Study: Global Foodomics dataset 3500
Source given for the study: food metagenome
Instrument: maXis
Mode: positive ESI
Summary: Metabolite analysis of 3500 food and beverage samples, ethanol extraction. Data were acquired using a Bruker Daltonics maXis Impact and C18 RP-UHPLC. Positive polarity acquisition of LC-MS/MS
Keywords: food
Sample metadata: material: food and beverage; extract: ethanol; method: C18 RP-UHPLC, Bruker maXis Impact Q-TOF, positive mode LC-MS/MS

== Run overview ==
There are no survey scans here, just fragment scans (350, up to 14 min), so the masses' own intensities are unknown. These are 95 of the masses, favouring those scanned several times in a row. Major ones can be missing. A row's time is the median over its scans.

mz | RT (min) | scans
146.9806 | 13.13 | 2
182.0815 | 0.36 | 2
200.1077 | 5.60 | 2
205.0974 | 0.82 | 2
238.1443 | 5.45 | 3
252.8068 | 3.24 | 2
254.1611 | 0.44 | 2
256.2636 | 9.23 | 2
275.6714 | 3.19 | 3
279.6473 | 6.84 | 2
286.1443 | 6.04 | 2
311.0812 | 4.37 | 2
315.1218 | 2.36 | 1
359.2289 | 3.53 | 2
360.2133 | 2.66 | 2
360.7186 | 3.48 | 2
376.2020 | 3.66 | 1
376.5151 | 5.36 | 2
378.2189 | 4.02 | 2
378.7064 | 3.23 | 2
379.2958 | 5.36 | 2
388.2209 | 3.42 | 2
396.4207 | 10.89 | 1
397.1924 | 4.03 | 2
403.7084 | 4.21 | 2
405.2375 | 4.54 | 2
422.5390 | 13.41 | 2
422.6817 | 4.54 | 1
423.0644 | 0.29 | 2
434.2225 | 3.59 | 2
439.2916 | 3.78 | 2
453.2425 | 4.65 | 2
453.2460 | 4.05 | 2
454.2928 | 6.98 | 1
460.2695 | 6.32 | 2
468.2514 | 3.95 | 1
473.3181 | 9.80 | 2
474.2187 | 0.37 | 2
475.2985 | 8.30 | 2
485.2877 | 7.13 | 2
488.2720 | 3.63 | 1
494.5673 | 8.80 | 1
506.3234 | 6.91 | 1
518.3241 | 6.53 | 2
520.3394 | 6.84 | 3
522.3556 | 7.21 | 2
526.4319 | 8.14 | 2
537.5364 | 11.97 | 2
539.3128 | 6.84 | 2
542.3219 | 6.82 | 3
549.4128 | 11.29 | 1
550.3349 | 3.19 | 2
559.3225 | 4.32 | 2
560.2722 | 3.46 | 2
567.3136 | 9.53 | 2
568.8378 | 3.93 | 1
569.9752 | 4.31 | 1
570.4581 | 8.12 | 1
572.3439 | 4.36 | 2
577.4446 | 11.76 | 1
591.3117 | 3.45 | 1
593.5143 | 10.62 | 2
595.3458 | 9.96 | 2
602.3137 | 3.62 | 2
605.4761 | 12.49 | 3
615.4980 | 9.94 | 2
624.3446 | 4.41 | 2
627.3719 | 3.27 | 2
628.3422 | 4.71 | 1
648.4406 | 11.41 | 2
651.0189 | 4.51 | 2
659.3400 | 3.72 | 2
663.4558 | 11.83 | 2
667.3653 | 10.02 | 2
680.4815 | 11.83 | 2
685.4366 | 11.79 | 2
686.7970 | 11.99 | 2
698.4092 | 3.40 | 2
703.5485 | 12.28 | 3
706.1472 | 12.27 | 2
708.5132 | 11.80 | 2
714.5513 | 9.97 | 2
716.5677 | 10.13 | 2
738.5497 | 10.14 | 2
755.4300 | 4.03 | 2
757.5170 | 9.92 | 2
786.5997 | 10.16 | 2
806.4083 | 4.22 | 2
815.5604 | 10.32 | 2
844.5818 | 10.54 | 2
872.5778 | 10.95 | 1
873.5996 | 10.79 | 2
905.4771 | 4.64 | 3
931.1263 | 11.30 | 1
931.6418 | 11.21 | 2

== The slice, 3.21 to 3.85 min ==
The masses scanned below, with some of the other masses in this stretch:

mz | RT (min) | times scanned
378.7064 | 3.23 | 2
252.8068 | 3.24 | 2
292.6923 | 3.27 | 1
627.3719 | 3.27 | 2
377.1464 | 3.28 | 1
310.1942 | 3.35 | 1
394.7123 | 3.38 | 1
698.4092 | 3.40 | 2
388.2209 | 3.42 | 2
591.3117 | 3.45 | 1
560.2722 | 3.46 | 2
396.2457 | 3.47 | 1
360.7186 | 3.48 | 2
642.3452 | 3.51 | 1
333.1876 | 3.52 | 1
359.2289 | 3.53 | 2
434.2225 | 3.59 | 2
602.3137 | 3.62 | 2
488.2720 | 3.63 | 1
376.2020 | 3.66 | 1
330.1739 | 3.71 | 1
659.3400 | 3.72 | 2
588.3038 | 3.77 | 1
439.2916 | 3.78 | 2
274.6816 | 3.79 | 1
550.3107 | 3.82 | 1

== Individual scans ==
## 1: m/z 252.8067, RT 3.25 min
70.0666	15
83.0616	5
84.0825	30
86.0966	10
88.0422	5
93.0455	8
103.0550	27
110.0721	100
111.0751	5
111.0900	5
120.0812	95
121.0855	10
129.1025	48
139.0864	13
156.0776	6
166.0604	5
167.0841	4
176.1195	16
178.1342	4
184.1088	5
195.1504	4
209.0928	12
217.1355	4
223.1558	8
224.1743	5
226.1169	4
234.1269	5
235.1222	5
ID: No confident formula. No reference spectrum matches.

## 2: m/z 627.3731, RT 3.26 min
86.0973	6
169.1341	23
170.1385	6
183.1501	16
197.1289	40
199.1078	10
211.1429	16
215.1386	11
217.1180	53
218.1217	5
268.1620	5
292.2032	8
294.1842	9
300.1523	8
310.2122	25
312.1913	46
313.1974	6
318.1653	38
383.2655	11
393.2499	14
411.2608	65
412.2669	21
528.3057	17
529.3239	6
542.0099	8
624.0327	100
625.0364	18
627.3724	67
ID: Ion formula C29H51N6O9+; adduct and structure open. (p = 0.99). Class: Polypeptides.
Peak formulas, by exact mass: 627.3724 = precursor | 529.3239 = C25H45N4O8+ | 528.3057 = C24H42N5O8+ | 318.1653 = C11H22N6O5+• | 300.1523 = C8H22N5O7+ | 292.2032 = C16H26N3O2+ | 268.1620 = C8H22N5O5+ | 211.1429 = C9H17N5O+• | 199.1078 = C9H15N2O3+ | 197.1289 = C10H17N2O2+ | 183.1501 = C10H19N2O+ | 169.1341 = C9H17N2O+ | 86.0973 = C5H12N+

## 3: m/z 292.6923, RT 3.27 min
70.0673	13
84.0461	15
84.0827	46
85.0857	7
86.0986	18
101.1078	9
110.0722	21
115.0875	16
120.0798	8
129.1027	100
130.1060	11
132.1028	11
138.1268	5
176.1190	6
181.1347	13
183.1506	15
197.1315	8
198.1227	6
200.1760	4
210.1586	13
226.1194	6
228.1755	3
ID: No confident formula. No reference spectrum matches.

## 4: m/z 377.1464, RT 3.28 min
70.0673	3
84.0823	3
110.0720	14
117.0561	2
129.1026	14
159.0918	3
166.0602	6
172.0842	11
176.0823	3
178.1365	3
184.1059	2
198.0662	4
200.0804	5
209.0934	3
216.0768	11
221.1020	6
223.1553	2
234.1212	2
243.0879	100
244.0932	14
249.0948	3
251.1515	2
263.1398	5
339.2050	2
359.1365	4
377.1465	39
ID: Tentatively Riboflavin, Cc1cc2nc3c(=O)[nH]c(=O)nc-3n(CC(O)C(O)C(O)CO)c2cc1C (C17H20N4O6, [M+H]+). (p = 0.68). Class: Pteridines and derivatives.
Peak formulas, by exact mass: 377.1465 = precursor | 359.1365 = C17H19N4O5+ | 263.1398 = C14H19N2O3+ | 221.1020 = C9H17O6+ | 216.0768 = C11H10N3O2+ | 198.0662 = C11H8N3O+ | 129.1026 = C6H13N2O+ | 110.0720 = C5H8N3+
Possible structures for C17H20N4O6 [M+H]+ (probability): Riboflavin, Cc1cc2nc3c(=O)[nH]c(=O)nc-3n(CC(O)C(O)C(O)CO)c2cc1C (0.68) | Cc1cc2nc3[nH]c(=O)n(CC(O)C(O)C(O)CO)c(=O)c3nc2cc1C (0.10) | Cc1cc2nc(-c3nnco3)c(=O)n(CC(O)C(O)C(O)CO)c2cc1C (0.07) | Cc1cccc2c1nc1c(=O)n(C)c(=O)nc-1n2CC(O)C(O)C(O)CO (0.04) | not listed (0.11)

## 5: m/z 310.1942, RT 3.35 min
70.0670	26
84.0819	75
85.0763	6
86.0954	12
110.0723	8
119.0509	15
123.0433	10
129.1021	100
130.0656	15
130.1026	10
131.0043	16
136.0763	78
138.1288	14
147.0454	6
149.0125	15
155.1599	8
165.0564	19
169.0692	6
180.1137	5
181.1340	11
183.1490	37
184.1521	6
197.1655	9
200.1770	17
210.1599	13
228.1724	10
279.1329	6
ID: Small ions: 138.1288 C9H16N+, 136.0763 C8H10NO+, 85.0763 C4H9N2+. No confident formula. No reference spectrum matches.

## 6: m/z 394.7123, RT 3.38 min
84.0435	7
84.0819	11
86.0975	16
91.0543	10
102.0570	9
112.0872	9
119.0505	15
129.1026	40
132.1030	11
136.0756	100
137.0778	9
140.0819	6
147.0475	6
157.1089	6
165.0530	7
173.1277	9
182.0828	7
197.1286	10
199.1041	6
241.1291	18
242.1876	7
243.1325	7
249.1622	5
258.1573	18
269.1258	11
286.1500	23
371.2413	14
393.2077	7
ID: Small ions: 157.1089 C6H13N4O+, 140.0819 C6H10N3O+, 132.1030 C6H14NO2+, 129.1026 C6H13N2O+, 112.0872 C5H10N3+, 91.0543 C7H7+, 86.0975 C5H12N+, 84.0819 C5H10N+. No confident formula. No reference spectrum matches.

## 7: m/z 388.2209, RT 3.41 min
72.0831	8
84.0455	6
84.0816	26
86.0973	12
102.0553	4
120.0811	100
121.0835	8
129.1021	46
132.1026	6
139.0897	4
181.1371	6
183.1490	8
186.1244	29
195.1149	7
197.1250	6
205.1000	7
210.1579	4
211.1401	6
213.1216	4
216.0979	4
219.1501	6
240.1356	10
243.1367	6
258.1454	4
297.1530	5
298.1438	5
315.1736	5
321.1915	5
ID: Small ions: 132.1026 C6H14NO2+, 120.0811 C8H10N+, 86.0973 C5H12N+, 84.0816 C5H10N+. No confident formula. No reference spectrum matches.

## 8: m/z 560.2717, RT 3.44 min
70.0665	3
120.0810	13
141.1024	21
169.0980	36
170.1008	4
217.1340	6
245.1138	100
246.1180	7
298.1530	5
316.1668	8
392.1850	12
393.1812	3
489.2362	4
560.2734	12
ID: Likely CC(N)C(=O)N1CCCC1C(=O)NC(Cc1ccccc1)C(=O)N1CCCC1C(=O)NC(CCC(=O)O)C(=O)O or a close isomer (C27H37N5O8, [M+H]+). (p = 0.78). Class: Polypeptides.
Peak formulas, by exact mass: 560.2734 = precursor | 316.1668 = C17H22N3O3+ | 298.1530 = C12H20N5O4+ | 245.1138 = C10H17N2O5+ | 217.1340 = C13H17N2O+ | 169.0980 = C8H13N2O2+ | 141.1024 = C7H13N2O+ | 120.0810 = C8H10N+

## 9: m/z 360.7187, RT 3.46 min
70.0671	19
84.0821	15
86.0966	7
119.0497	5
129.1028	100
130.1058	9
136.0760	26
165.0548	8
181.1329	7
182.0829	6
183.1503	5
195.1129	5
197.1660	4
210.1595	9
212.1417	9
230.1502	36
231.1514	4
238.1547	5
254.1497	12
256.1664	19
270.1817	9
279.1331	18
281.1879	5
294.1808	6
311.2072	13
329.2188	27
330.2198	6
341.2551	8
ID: Small ions: 129.1028 C6H13N2O+, 86.0966 C5H12N+. No confident formula. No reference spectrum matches.

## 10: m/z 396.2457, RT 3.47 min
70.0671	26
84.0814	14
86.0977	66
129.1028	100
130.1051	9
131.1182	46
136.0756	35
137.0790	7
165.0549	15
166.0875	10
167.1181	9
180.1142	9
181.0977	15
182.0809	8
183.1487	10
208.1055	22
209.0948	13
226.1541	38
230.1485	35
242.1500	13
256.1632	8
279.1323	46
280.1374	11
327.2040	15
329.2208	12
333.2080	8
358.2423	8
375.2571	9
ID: Small ions: 166.0875 C9H12NO2+, 129.1028 C6H13N2O+, 84.0814 C5H10N+. No confident formula. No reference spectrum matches.

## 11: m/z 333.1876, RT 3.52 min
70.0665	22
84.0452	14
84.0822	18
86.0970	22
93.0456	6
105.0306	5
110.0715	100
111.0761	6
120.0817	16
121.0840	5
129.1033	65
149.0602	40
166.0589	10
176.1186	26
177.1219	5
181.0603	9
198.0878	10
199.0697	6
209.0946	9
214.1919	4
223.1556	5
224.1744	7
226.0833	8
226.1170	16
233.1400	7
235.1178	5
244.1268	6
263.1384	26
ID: Small ions: 129.1033 C6H13N2O+, 120.0817 C8H10N+, 110.0715 C5H8N3+, 93.0456 C5H5N2+, 86.0970 C5H12N+, 84.0452 C4H6NO+. No confident formula. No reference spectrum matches.

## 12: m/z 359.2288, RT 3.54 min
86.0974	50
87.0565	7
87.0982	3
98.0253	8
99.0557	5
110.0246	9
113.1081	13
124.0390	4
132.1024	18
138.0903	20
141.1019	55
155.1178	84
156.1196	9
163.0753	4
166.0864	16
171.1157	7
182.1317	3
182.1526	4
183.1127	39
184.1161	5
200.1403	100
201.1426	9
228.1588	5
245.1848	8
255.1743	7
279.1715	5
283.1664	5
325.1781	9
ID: C16H31N4O5+; most likely C16H30N4O5 as [M+H]+. No structure assigned. (p = 1.00). Class: Polypeptides.
Peak formulas, by exact mass: 283.1664 = C14H23N2O4+ | 279.1715 = C15H23N2O3+ | 200.1403 = C9H18N3O2+ | 183.1127 = C9H15N2O2+ | 166.0864 = C9H12NO2+ | 155.1178 = C8H15N2O+ | 141.1019 = C7H13N2O+ | 138.0903 = C6H10N4+• | 132.1024 = C6H14NO2+ | 113.1081 = C6H13N2+ | 110.0246 = C5H4NO2+ | 99.0557 = C4H7N2O+ | 87.0565 = C3H7N2O+ | 86.0974 = C5H12N+

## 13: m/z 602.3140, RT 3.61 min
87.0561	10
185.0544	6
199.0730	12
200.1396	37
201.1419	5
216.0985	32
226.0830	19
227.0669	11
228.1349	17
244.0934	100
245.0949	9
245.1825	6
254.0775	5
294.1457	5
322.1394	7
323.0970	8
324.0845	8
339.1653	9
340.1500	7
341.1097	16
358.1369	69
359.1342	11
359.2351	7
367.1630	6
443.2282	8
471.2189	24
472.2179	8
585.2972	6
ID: [M+H]+ of C25H43N7O10; a weak lead is CC(C)CC(NC(=O)C(CC(C)C)NC(=O)C(CC(N)=O)NC(=O)C(CCC(=O)O)NC(=O)C(N)CC(N)=O)C(=O)O or something close to it. (p = 0.52).
Peak formulas, by exact mass: 359.2351 = C21H31N2O3+ | 359.1342 = C16H23O9+ | 358.1369 = C13H20N5O7+ | 341.1097 = C13H17N4O7+ | 339.1653 = C14H27O9+ | 254.0775 = C10H12N3O5+ | 244.0934 = C9H14N3O5+ | 228.1349 = C10H18N3O3+ | 227.0669 = C9H11N2O5+ | 226.0830 = C9H12N3O4+ | 216.0985 = C8H14N3O4+ | 200.1396 = C9H18N3O2+ | 87.0561 = C3H7N2O+
Possible structures for C25H43N7O10 [M+H]+ (probability): CC(C)CC(NC(=O)C(CC(C)C)NC(=O)C(CC(N)=O)NC(=O)C(CCC(=O)O)NC(=O)C(N)CC(N)=O)C(=O)O (0.18) | CCC(C)C(NC(=O)C(CC(N)=O)NC(=O)C(CCC(=O)O)NC(=O)C(N)CC(N)=O)C(=O)NC(CC(C)C)C(=O)O (in silico) (0.03) | not listed (0.79)

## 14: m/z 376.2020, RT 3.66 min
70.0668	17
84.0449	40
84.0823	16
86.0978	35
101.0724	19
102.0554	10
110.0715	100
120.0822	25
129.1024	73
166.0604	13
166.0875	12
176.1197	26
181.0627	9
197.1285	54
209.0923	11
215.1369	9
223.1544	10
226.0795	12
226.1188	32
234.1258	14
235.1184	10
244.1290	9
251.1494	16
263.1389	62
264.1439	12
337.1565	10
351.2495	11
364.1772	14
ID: Small ions: 166.0875 C9H12NO2+, 110.0715 C5H8N3+, 102.0554 C4H8NO2+, 84.0449 C4H6NO+. No confident formula. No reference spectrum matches.

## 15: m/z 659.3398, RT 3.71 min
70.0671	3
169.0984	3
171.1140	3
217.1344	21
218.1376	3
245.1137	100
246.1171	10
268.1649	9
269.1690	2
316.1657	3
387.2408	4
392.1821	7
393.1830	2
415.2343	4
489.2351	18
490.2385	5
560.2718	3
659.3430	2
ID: Likely CC(NC(=O)C(N)C(C)C)C(=O)N1CCCC1C(=O)NC(Cc1ccccc1)C(=O)N1CCCC1C(=O)NC(CCC(=O)O)C(=O)O or a close isomer (C32H46N6O9, [M+H]+). (p = 0.80). Class: Carboxylic acids and derivatives.
Peak formulas, by exact mass: 659.3430 = precursor | 489.2351 = C24H33N4O7+ | 392.1821 = C19H26N3O6+ | 245.1137 = C10H17N2O5+ | 217.1344 = C13H17N2O+

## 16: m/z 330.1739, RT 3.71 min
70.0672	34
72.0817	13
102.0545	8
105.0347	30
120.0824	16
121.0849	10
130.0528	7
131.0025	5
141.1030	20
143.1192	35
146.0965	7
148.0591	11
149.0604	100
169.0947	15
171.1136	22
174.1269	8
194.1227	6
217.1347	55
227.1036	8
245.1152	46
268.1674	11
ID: Small ions: 171.1136 C8H15N2O2+, 146.0965 C10H12N+, 141.1030 C7H13N2O+, 102.0545 C4H8NO2+, 72.0817 C4H10N+. No confident formula. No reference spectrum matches.

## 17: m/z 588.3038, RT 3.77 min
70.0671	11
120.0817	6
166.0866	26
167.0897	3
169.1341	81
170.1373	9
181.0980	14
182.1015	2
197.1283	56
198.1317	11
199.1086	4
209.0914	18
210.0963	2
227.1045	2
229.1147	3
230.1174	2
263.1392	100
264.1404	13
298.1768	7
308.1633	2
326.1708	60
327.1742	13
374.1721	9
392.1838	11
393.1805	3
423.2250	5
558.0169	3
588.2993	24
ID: Likely CC(C)C(NC(=O)C1CCCN1)C(=O)NC(CCC(=O)O)C(=O)N1CCCC1C(=O)NC(Cc1ccccc1)C(=O)O or a close isomer (C29H41N5O8, [M+H]+). (p = 0.80). Class: Polypeptides.
Peak formulas, by exact mass: 588.2993 = precursor | 423.2250 = C20H31N4O6+ | 392.1838 = C19H26N3O6+ | 374.1721 = C19H24N3O5+ | 326.1708 = C15H24N3O5+ | 298.1768 = C14H24N3O4+ | 263.1392 = C14H19N2O3+ | 209.0914 = C8H11N5O2+• | 199.1086 = C9H15N2O3+ | 197.1283 = C10H17N2O2+ | 181.0980 = C9H13N2O2+ | 169.1341 = C9H17N2O+ | 166.0866 = C9H12NO2+ | 120.0817 = C8H10N+

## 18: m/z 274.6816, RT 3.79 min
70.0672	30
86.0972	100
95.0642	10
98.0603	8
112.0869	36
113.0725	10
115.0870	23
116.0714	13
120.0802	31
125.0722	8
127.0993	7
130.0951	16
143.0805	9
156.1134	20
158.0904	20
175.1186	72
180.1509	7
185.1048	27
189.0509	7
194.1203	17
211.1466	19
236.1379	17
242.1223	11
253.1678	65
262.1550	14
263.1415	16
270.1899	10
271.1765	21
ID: No confident formula. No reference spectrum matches.

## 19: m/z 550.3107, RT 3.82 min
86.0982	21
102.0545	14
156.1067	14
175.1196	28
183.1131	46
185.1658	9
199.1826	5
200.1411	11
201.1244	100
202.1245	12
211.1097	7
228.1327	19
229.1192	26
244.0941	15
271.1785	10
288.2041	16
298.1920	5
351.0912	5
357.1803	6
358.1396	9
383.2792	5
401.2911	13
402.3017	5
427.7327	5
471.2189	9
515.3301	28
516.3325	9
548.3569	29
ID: Best ion formula, uncertain: C24H50NNaO9P+. Another ion of the same compound would help confirm this.

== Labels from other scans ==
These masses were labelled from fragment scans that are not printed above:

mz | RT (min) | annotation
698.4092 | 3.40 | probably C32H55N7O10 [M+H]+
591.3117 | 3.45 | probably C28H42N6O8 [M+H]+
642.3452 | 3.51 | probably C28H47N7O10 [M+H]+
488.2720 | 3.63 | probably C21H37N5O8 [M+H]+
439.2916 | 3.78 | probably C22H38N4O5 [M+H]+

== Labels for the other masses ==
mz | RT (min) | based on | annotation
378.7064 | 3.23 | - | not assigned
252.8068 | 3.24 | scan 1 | not assigned
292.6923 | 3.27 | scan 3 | not assigned
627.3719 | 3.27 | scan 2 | C29H51N6O9+
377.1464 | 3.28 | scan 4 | tentatively Riboflavin, C17H20N4O6 [M+H]+
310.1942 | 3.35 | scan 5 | not assigned
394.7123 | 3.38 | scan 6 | not assigned
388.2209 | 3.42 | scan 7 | not assigned
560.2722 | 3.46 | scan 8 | likely CC(N)C(=O)N1CCCC1C(=O)NC(Cc1ccccc1)C(=O)N1CCCC1C(=O)NC(CCC(=O)O)C(=O)O or an isomer, C27H37N5O8 [M+H]+
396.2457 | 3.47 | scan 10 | not assigned
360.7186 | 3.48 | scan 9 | not assigned
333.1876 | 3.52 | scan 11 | not assigned
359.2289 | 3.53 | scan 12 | probably C16H30N4O5 [M+H]+
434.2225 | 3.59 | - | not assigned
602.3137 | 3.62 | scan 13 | tentatively CC(C)CC(NC(=O)C(CC(C)C)NC(=O)C(CC(N)=O)NC(=O)C(CCC(=O)O)NC(=O)C(N)CC(N)=O)C(=O)O or an isomer, C25H43N7O10 [M+H]+
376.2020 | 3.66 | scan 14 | not assigned
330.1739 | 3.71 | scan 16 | not assigned
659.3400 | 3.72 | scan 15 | likely CC(NC(=O)C(N)C(C)C)C(=O)N1CCCC1C(=O)NC(Cc1ccccc1)C(=O)N1CCCC1C(=O)NC(CCC(=O)O)C(=O)O or an isomer, C32H46N6O9 [M+H]+
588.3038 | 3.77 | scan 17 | likely CC(C)C(NC(=O)C1CCCN1)C(=O)NC(CCC(=O)O)C(=O)N1CCCC1C(=O)NC(Cc1ccccc1)C(=O)O or an isomer, C29H41N5O8 [M+H]+
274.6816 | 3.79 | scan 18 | not assigned
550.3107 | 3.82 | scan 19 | tentatively C24H50NNaO9P+